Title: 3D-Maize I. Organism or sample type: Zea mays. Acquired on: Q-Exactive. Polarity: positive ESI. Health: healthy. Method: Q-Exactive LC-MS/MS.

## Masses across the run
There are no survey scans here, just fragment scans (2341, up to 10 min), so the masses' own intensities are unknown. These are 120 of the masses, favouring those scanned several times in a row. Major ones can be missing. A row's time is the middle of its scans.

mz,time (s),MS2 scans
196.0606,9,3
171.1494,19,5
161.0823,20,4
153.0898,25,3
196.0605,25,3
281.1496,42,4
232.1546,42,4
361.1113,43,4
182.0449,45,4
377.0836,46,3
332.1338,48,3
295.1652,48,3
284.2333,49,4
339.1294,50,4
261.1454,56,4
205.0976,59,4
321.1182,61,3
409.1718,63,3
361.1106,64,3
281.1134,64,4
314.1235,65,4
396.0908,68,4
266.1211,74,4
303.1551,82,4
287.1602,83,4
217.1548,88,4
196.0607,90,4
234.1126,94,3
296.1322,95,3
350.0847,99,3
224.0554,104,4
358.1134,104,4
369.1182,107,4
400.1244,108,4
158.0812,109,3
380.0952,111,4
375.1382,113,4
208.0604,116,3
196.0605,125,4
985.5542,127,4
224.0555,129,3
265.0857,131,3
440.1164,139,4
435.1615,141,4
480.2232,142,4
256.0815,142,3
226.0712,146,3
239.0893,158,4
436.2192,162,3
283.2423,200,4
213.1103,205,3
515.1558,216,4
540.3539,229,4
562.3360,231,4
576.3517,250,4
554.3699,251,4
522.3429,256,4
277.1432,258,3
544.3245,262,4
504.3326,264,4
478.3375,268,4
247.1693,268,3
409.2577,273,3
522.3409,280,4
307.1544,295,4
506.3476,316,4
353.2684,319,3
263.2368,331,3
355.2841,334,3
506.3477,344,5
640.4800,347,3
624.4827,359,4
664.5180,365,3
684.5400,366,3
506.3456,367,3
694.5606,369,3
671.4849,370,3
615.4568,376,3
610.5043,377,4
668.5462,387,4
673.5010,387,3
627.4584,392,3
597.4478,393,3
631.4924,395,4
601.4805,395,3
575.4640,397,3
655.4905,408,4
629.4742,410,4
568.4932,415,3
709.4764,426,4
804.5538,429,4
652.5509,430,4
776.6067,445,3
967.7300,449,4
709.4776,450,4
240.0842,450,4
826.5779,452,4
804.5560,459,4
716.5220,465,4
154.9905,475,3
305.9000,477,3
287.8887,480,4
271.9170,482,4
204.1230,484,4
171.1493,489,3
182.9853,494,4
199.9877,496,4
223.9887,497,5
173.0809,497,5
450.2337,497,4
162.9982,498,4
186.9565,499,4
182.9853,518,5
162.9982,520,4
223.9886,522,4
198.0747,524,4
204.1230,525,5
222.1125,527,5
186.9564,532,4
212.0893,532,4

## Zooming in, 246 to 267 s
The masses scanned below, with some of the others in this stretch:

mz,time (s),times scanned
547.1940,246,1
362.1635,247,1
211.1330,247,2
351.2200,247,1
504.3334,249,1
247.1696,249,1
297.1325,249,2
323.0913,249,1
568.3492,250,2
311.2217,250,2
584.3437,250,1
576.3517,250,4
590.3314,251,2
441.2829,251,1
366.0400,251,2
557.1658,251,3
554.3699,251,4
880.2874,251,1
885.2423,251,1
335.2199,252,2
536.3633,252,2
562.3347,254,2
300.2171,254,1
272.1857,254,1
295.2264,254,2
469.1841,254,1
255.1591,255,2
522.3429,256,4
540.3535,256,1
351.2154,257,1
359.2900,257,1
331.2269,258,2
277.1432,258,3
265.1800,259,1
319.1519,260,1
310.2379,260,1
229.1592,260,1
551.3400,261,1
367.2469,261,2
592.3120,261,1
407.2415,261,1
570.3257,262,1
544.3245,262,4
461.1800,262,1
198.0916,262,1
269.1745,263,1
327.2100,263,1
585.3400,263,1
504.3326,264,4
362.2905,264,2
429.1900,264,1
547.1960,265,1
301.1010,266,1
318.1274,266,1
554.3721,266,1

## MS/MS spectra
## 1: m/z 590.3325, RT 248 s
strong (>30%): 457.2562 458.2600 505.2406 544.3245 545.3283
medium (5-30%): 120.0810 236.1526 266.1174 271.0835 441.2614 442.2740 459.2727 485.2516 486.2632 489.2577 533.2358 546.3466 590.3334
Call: Formula candidates: C25H53NO12P+, score 0.08. Low-mass fragments fit 120.0810 C8H10N+.

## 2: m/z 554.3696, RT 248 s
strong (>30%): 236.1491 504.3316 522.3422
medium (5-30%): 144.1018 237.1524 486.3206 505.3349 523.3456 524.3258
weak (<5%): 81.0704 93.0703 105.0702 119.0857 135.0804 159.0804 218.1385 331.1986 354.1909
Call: Formula candidates: C30H52NO8+, score 0.80. The first would be C30H51NO8 as [M+H]+. Assuming C30H52NO8+: peaks explained: 522.3422 C29H48NO7+, 504.3316 C29H46NO6+, 236.1491 C10H22NO5+, 144.1018 C7H14NO2+, 135.0804 C9H11O+.

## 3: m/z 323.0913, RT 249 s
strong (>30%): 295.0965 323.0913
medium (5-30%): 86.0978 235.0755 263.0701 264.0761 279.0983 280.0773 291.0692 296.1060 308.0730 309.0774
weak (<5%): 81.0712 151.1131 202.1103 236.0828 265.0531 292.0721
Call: Neutral losses: CO to 295.0965, C2H4O2 to 263.0701.

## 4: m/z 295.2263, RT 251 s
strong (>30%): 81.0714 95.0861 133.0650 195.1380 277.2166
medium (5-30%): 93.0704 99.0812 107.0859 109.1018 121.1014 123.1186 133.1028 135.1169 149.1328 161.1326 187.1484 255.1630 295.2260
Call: The ion is C18H31O3+. Estimated probability 1.00.
Fragment ions: m/z 93.0704 C7H9+; m/z 95.0861 C7H11+; m/z 99.0812 C6H11O+; m/z 107.0859 C8H11+; m/z 109.1018 C8H13+; m/z 133.0650 C9H9O+; m/z 135.1169 C10H15+; m/z 149.1328 C11H17+; m/z 161.1326 C12H17+; m/z 195.1380 C12H19O2+; m/z 277.2166 C18H29O2+ (loss of H2O); m/z 295.2260 precursor

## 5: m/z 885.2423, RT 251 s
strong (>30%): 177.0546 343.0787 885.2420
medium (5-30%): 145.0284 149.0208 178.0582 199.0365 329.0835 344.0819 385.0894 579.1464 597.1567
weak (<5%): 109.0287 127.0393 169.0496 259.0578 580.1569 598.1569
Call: COc1cc(C=CC(=O)OCC2OC(COC(C)=O)(OC3OC(COC(C)=O)C(OC(C)=O)C(O)C3OC(C)=O)C(OC(=O)C=Cc3ccc(O)c(OC)c3)C2O)ccc1O or a close isomer (C40H46O21, [M+Na]+). Estimated probability 0.96. Class: Carboxylic acids and derivatives.
Structure candidates for C40H46O21 [M+Na]+, most likely first: COc1cc(C=CC(=O)OCC2OC(COC(C)=O)(OC3OC(COC(C)=O)C(OC(C)=O)C(O)C3OC(C)=O)C(OC(=O)C=Cc3ccc(O)c(OC)c3)C2O)ccc1O, p=0.17; COc1cc(C=CC(=O)OCC2OC(COC(C)=O)(OC3OC(COC(C)=O)C(O)C(OC(C)=O)C3OC(C)=O)C(OC(=O)C=Cc3ccc(O)c(OC)c3)C2O)ccc1O, p=0.10; COc1cc(C=CC(=O)OCC2OC(COC(C)=O)(OC3OC(COC(C)=O)C(OC(C)=O)C(OC(C)=O)C3O)C(OC(=O)C=Cc3ccc(O)c(OC)c3)C2O)ccc1O, p=0.06; COc1cc(C=CC(=O)OCC2OC(CO)(OC3OC(COC(C)=O)C(OC(C)=O)C(O)C3OC(C)=O)C(OC(=O)C=Cc3ccc(OC(C)=O)c(OC)c3)C2O)ccc1O (in silico), p=0.04; not listed, p=0.63
Fragment ions: m/z 109.0287 C6H5O2+; m/z 145.0284 C9H5O2+; m/z 149.0208 C6H6NaO3+; m/z 169.0496 C8H9O4+; m/z 177.0546 C10H9O3+; m/z 199.0365 C10H8NaO3+; m/z 259.0578 C12H12NaO5+; m/z 343.0787 C16H16NaO7+; m/z 385.0894 C18H18NaO8+; m/z 579.1464 C28H28NaO12+; m/z 597.1567 C28H30NaO13+; m/z 885.2420 precursor

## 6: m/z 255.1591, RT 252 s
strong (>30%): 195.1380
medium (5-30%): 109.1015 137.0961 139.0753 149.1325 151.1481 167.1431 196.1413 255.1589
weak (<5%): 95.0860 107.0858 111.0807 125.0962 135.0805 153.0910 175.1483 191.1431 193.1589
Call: The ion is C14H23O4+. Estimated probability 0.99.
Fragment ions: m/z 95.0860 C7H11+; m/z 109.1015 C8H13+; m/z 125.0962 C8H13O+; m/z 137.0961 C9H13O+; m/z 139.0753 C8H11O2+; m/z 149.1325 C11H17+; m/z 151.1481 C11H19+; m/z 167.1431 C11H19O+ (loss of C3H4O3); m/z 191.1431 C13H19O+ (loss of CH2O2 + H2O); m/z 195.1380 C12H19O2+ (loss of C2H4O2); m/z 255.1589 precursor

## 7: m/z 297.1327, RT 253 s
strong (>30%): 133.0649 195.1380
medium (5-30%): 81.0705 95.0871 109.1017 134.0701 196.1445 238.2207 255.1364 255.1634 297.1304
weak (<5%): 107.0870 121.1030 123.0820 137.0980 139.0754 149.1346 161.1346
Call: Likely formula C15H20O6 ([M+H]+, ion C15H21O6+). Estimated probability 0.72.
Fragment ions: m/z 81.0705 C6H9+; m/z 109.1017 C8H13+; m/z 133.0649 C9H9O+; m/z 139.0754 C8H11O2+; m/z 195.1380 C12H19O2+

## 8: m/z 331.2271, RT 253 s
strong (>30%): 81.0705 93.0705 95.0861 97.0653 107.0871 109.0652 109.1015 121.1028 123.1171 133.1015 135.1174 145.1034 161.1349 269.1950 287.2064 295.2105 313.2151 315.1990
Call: Low-mass fragments fit 135.1174 C10H15+, 133.1015 C10H13+, 109.1015 C8H13+, 109.0652 C7H9O+, 97.0653 C6H9O+, 95.0861 C7H11+, 93.0705 C7H9+, 81.0705 C6H9+.

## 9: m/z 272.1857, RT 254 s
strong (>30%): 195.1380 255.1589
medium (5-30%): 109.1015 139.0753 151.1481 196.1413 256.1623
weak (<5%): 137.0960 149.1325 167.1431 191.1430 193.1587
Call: The ion is C14H26NO4+. Estimated probability 1.00.
Fragment ions: m/z 109.1015 C8H13+; m/z 139.0753 C8H11O2+; m/z 149.1325 C11H17+; m/z 151.1481 C11H19+; m/z 195.1380 C12H19O2+ (loss of C2H7NO2); m/z 255.1589 C14H23O4+ (loss of NH3)

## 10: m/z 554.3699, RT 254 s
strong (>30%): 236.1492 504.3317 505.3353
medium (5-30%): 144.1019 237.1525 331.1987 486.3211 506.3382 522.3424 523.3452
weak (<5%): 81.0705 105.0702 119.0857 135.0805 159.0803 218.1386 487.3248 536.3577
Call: Tentative composition C30H52NO8+. This spectrum alone may not be enough to confirm it. Estimated probability 0.56.
Fragment ions: m/z 135.0805 C9H11O+; m/z 144.1019 C7H14NO2+; m/z 236.1492 C10H22NO5+; m/z 486.3211 C29H44NO5+; m/z 504.3317 C29H46NO6+; m/z 522.3424 C29H48NO7+ (loss of CH4O); m/z 536.3577 C30H50NO7+ (loss of H2O)

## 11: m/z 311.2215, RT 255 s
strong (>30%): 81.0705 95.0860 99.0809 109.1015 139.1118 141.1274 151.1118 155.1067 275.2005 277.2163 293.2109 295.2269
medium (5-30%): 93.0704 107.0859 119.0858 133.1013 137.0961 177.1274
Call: The ion is C18H31O4+. Estimated probability 1.00.
Fragment ions: m/z 81.0705 C6H9+; m/z 93.0704 C7H9+; m/z 95.0860 C7H11+; m/z 99.0809 C6H11O+; m/z 107.0859 C8H11+; m/z 109.1015 C8H13+; m/z 119.0858 C9H11+; m/z 133.1013 C10H13+; m/z 137.0961 C9H13O+; m/z 139.1118 C9H15O+; m/z 141.1274 C9H17O+; m/z 151.1118 C10H15O+; m/z 155.1067 C9H15O2+; m/z 177.1274 C12H17O+; m/z 275.2005 C18H27O2+ (loss of 2 H2O); m/z 293.2109 C18H29O3+ (loss of H2O)

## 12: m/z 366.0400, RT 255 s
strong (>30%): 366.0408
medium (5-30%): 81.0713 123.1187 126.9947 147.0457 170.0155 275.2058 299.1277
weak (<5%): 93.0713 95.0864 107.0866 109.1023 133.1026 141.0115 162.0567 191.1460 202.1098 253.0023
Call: Low-mass fragments fit 95.0864 C7H11+.

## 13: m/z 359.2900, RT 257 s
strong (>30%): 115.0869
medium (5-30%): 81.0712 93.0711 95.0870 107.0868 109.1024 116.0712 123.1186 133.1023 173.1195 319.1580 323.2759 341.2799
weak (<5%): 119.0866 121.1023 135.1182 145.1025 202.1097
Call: Formula candidates: C19H39N2O4+, score 0.81. The first would be C19H38N2O4 as [M+H]+. Assuming C19H39N2O4+: fragment formulas: 341.2799 C19H37N2O3+, 133.1023 C10H13+, 116.0712 C5H10NO2+, 115.0869 C5H11N2O+, 109.1024 C8H13+. Neutral losses: H2O to 341.2799.

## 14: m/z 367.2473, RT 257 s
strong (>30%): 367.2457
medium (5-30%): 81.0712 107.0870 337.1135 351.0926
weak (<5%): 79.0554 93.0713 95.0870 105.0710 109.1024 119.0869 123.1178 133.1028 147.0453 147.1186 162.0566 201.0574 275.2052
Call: Unassigned.

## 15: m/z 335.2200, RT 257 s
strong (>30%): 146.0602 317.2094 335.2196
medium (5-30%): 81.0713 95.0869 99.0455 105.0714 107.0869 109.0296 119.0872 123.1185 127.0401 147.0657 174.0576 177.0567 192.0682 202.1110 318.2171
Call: Tentative composition C18H32NaO4+. This scan alone may not settle the call.

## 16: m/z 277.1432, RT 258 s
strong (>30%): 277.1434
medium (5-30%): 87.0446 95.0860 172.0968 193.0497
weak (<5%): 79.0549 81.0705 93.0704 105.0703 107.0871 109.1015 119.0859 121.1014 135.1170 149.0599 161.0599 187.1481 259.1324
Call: Tentative composition C16H21O4+. This spectrum alone may not be enough to confirm it. Estimated probability 0.57.
Fragment ions: m/z 79.0549 C6H7+; m/z 81.0705 C6H9+; m/z 87.0446 C4H7O2+; m/z 93.0704 C7H9+; m/z 95.0860 C7H11+; m/z 105.0703 C8H9+; m/z 109.1015 C8H13+; m/z 119.0859 C9H11+; m/z 135.1170 C10H15+; m/z 149.0599 C9H9O2+; m/z 161.0599 C10H9O2+; m/z 187.1481 C14H19+ (loss of C2H2O4); m/z 193.0497 C10H9O4+ (loss of C6H12); m/z 259.1324 C16H19O3+ (loss of H2O); m/z 277.1434 precursor

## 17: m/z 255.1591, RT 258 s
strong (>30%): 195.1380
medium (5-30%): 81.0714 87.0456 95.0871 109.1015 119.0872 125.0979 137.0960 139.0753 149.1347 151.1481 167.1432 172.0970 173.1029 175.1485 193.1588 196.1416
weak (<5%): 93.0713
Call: Tentative composition C14H23O4+. This scan alone may not settle the call. Estimated probability 0.84.
Fragment ions: m/z 109.1015 C8H13+; m/z 137.0960 C9H13O+; m/z 139.0753 C8H11O2+; m/z 151.1481 C11H19+; m/z 167.1432 C11H19O+ (loss of C3H4O3); m/z 175.1485 C13H19+ (loss of CH4O4); m/z 193.1588 C13H21O+ (loss of CH2O3); m/z 195.1380 C12H19O2+ (loss of C2H4O2)

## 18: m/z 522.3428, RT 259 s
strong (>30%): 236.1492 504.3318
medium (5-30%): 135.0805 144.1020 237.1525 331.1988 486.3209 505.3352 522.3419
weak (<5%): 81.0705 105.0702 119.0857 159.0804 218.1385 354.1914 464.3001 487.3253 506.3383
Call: Tentative composition C29H48NO7+. This ion alone may not settle the call. Estimated probability 0.86.
Fragment ions: m/z 119.0857 C9H11+; m/z 135.0805 C9H11O+; m/z 144.1020 C7H14NO2+; m/z 159.0804 C11H11O+; m/z 218.1385 C10H20NO4+; m/z 236.1492 C10H22NO5+; m/z 486.3209 C29H44NO5+ (loss of 2 H2O); m/z 504.3318 C29H46NO6+ (loss of H2O); m/z 522.3419 precursor

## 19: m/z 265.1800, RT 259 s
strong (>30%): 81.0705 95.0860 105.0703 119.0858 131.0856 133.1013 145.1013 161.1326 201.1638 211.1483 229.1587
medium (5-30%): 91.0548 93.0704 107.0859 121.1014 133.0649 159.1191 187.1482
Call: The ion is C16H25O3+. Estimated probability 1.00.
Fragment ions: m/z 81.0705 C6H9+; m/z 91.0548 C7H7+; m/z 93.0704 C7H9+; m/z 95.0860 C7H11+; m/z 105.0703 C8H9+; m/z 107.0859 C8H11+; m/z 119.0858 C9H11+; m/z 131.0856 C10H11+; m/z 133.0649 C9H9O+; m/z 133.1013 C10H13+; m/z 145.1013 C11H13+; m/z 161.1326 C12H17+; m/z 187.1482 C14H19+ (loss of C2H6O3); m/z 201.1638 C15H21+ (loss of CH2O2 + H2O); m/z 211.1483 C16H19+ (loss of 3 H2O); m/z 229.1587 C16H21O+ (loss of 2 H2O)

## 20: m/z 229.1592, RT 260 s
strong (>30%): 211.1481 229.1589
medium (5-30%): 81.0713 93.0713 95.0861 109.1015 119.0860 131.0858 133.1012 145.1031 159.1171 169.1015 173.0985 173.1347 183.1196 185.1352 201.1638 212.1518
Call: The ion is C16H21O+. Estimated probability 1.00.
Fragment ions: m/z 95.0861 C7H11+; m/z 109.1015 C8H13+; m/z 119.0860 C9H11+; m/z 131.0858 C10H11+ (loss of C6H10O); m/z 133.1012 C10H13+ (loss of C6H8O); m/z 159.1171 C12H15+ (loss of C4H6O); m/z 169.1015 C13H13+ (loss of C3H8O); m/z 201.1638 C15H21+ (loss of CO); m/z 211.1481 C16H19+ (loss of H2O); m/z 229.1589 precursor

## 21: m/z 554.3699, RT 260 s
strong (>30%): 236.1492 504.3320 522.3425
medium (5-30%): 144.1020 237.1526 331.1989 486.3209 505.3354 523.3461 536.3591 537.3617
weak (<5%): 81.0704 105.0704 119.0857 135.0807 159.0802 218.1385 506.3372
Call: Formula candidates: C30H52NO8+, score 0.79. The first would be C30H51NO8 as [M+H]+. Assuming C30H52NO8+: fragments: 536.3591 C30H50NO7+, 522.3425 C29H48NO7+, 504.3320 C29H46NO6+, 486.3209 C29H44NO5+, 236.1492 C10H22NO5+, 218.1385 C10H20NO4+, 144.1020 C7H14NO2+. Neutral losses: H2O to 536.3591.

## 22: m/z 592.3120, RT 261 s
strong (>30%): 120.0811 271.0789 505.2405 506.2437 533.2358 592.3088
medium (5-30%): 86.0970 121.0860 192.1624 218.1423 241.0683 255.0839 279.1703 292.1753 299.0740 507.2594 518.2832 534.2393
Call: Low-mass fragments fit 120.0811 C8H10N+, 86.0970 C5H12N+.

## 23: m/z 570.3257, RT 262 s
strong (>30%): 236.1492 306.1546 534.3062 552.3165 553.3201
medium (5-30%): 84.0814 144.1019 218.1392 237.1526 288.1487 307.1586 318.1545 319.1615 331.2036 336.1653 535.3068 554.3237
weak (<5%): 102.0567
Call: Tentative composition C27H49NNaO10+. This ion alone may not settle the call. Estimated probability 0.87.
Fragment ions: m/z 84.0814 C5H10N+; m/z 144.1019 C7H14NO2+; m/z 218.1392 C10H20NO4+; m/z 236.1492 C10H22NO5+; m/z 306.1546 C13H24NO7+; m/z 318.1545 C14H24NO7+; m/z 336.1653 C14H26NO8+; m/z 552.3165 C27H47NNaO9+ (loss of H2O)

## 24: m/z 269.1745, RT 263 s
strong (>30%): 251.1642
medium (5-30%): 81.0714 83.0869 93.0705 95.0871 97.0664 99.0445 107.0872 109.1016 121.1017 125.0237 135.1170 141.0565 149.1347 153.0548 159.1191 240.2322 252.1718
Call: The ion is C15H25O4+. Estimated probability 0.98.
Fragment ions: m/z 93.0705 C7H9+; m/z 99.0445 C5H7O2+; m/z 109.1016 C8H13+; m/z 125.0237 C6H5O3+; m/z 135.1170 C10H15+; m/z 153.0548 C8H9O3+; m/z 251.1642 C15H23O3+ (loss of H2O); m/z 252.1718 C15H24O3+•

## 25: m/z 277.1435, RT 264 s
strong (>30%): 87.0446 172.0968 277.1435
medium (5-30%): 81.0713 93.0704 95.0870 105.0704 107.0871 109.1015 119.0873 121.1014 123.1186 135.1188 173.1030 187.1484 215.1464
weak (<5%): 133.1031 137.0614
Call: Tentative composition C16H21O4+. This spectrum alone may not be enough to confirm it.

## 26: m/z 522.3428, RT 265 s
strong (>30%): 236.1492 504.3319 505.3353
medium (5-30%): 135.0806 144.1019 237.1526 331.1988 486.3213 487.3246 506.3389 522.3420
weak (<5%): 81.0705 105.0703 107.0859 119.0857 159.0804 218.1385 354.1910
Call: Tentative composition C29H48NO7+. This ion alone may not settle the call. Estimated probability 0.86.
Fragment ions: m/z 105.0703 C8H9+; m/z 119.0857 C9H11+; m/z 135.0806 C9H11O+; m/z 144.1019 C7H14NO2+; m/z 159.0804 C11H11O+; m/z 218.1385 C10H20NO4+; m/z 236.1492 C10H22NO5+; m/z 486.3213 C29H44NO5+ (loss of 2 H2O); m/z 504.3319 C29H46NO6+ (loss of H2O); m/z 522.3420 precursor

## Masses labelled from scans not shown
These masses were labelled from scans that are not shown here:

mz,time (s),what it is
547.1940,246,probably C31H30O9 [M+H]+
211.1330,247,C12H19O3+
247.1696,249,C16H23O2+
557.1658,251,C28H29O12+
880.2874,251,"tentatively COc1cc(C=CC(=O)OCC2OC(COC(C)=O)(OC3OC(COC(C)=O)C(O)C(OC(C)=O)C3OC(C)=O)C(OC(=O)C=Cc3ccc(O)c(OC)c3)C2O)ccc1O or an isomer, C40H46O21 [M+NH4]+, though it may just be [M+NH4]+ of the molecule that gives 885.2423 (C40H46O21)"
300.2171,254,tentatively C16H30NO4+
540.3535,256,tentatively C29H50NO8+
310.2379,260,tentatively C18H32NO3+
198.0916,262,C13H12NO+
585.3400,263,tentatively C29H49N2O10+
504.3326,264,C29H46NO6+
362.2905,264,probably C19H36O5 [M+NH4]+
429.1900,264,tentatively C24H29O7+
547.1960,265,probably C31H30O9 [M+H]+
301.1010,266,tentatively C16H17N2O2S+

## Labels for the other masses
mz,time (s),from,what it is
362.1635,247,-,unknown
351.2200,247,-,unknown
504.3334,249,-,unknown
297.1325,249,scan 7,probably C15H20O6 [M+H]+
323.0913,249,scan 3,unknown
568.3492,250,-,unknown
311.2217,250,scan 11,C18H31O4+
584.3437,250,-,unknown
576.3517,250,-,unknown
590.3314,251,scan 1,unknown
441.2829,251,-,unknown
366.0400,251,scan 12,unknown
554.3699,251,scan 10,tentatively C30H52NO8+
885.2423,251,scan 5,"COc1cc(C=CC(=O)OCC2OC(COC(C)=O)(OC3OC(COC(C)=O)C(OC(C)=O)C(O)C3OC(C)=O)C(OC(=O)C=Cc3ccc(O)c(OC)c3)C2O)ccc1O or an isomer, C40H46O21 [M+Na]+"
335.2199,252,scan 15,tentatively C18H32NaO4+
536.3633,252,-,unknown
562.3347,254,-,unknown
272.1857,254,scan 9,C14H26NO4+
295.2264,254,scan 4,C18H31O3+
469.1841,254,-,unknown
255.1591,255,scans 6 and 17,C14H23O4+
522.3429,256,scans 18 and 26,tentatively C29H48NO7+
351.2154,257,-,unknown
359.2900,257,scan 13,unknown
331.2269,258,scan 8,unknown
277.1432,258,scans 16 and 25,tentatively C16H21O4+
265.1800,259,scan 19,C16H25O3+
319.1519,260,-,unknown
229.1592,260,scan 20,C16H21O+
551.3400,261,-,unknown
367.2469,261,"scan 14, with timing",probably [M+Na]+ of the molecule that gives 362.2905 (C19H36O5)
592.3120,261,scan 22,unknown
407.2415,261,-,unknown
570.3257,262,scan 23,tentatively C27H49NNaO10+
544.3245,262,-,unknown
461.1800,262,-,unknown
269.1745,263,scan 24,C15H25O4+
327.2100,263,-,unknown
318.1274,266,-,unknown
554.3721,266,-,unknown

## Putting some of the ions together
- At 264 s, 2 masses probably come from one molecule, C19H36O5: 362.2905 [M+NH4]+ and 367.2469 [M+Na]+.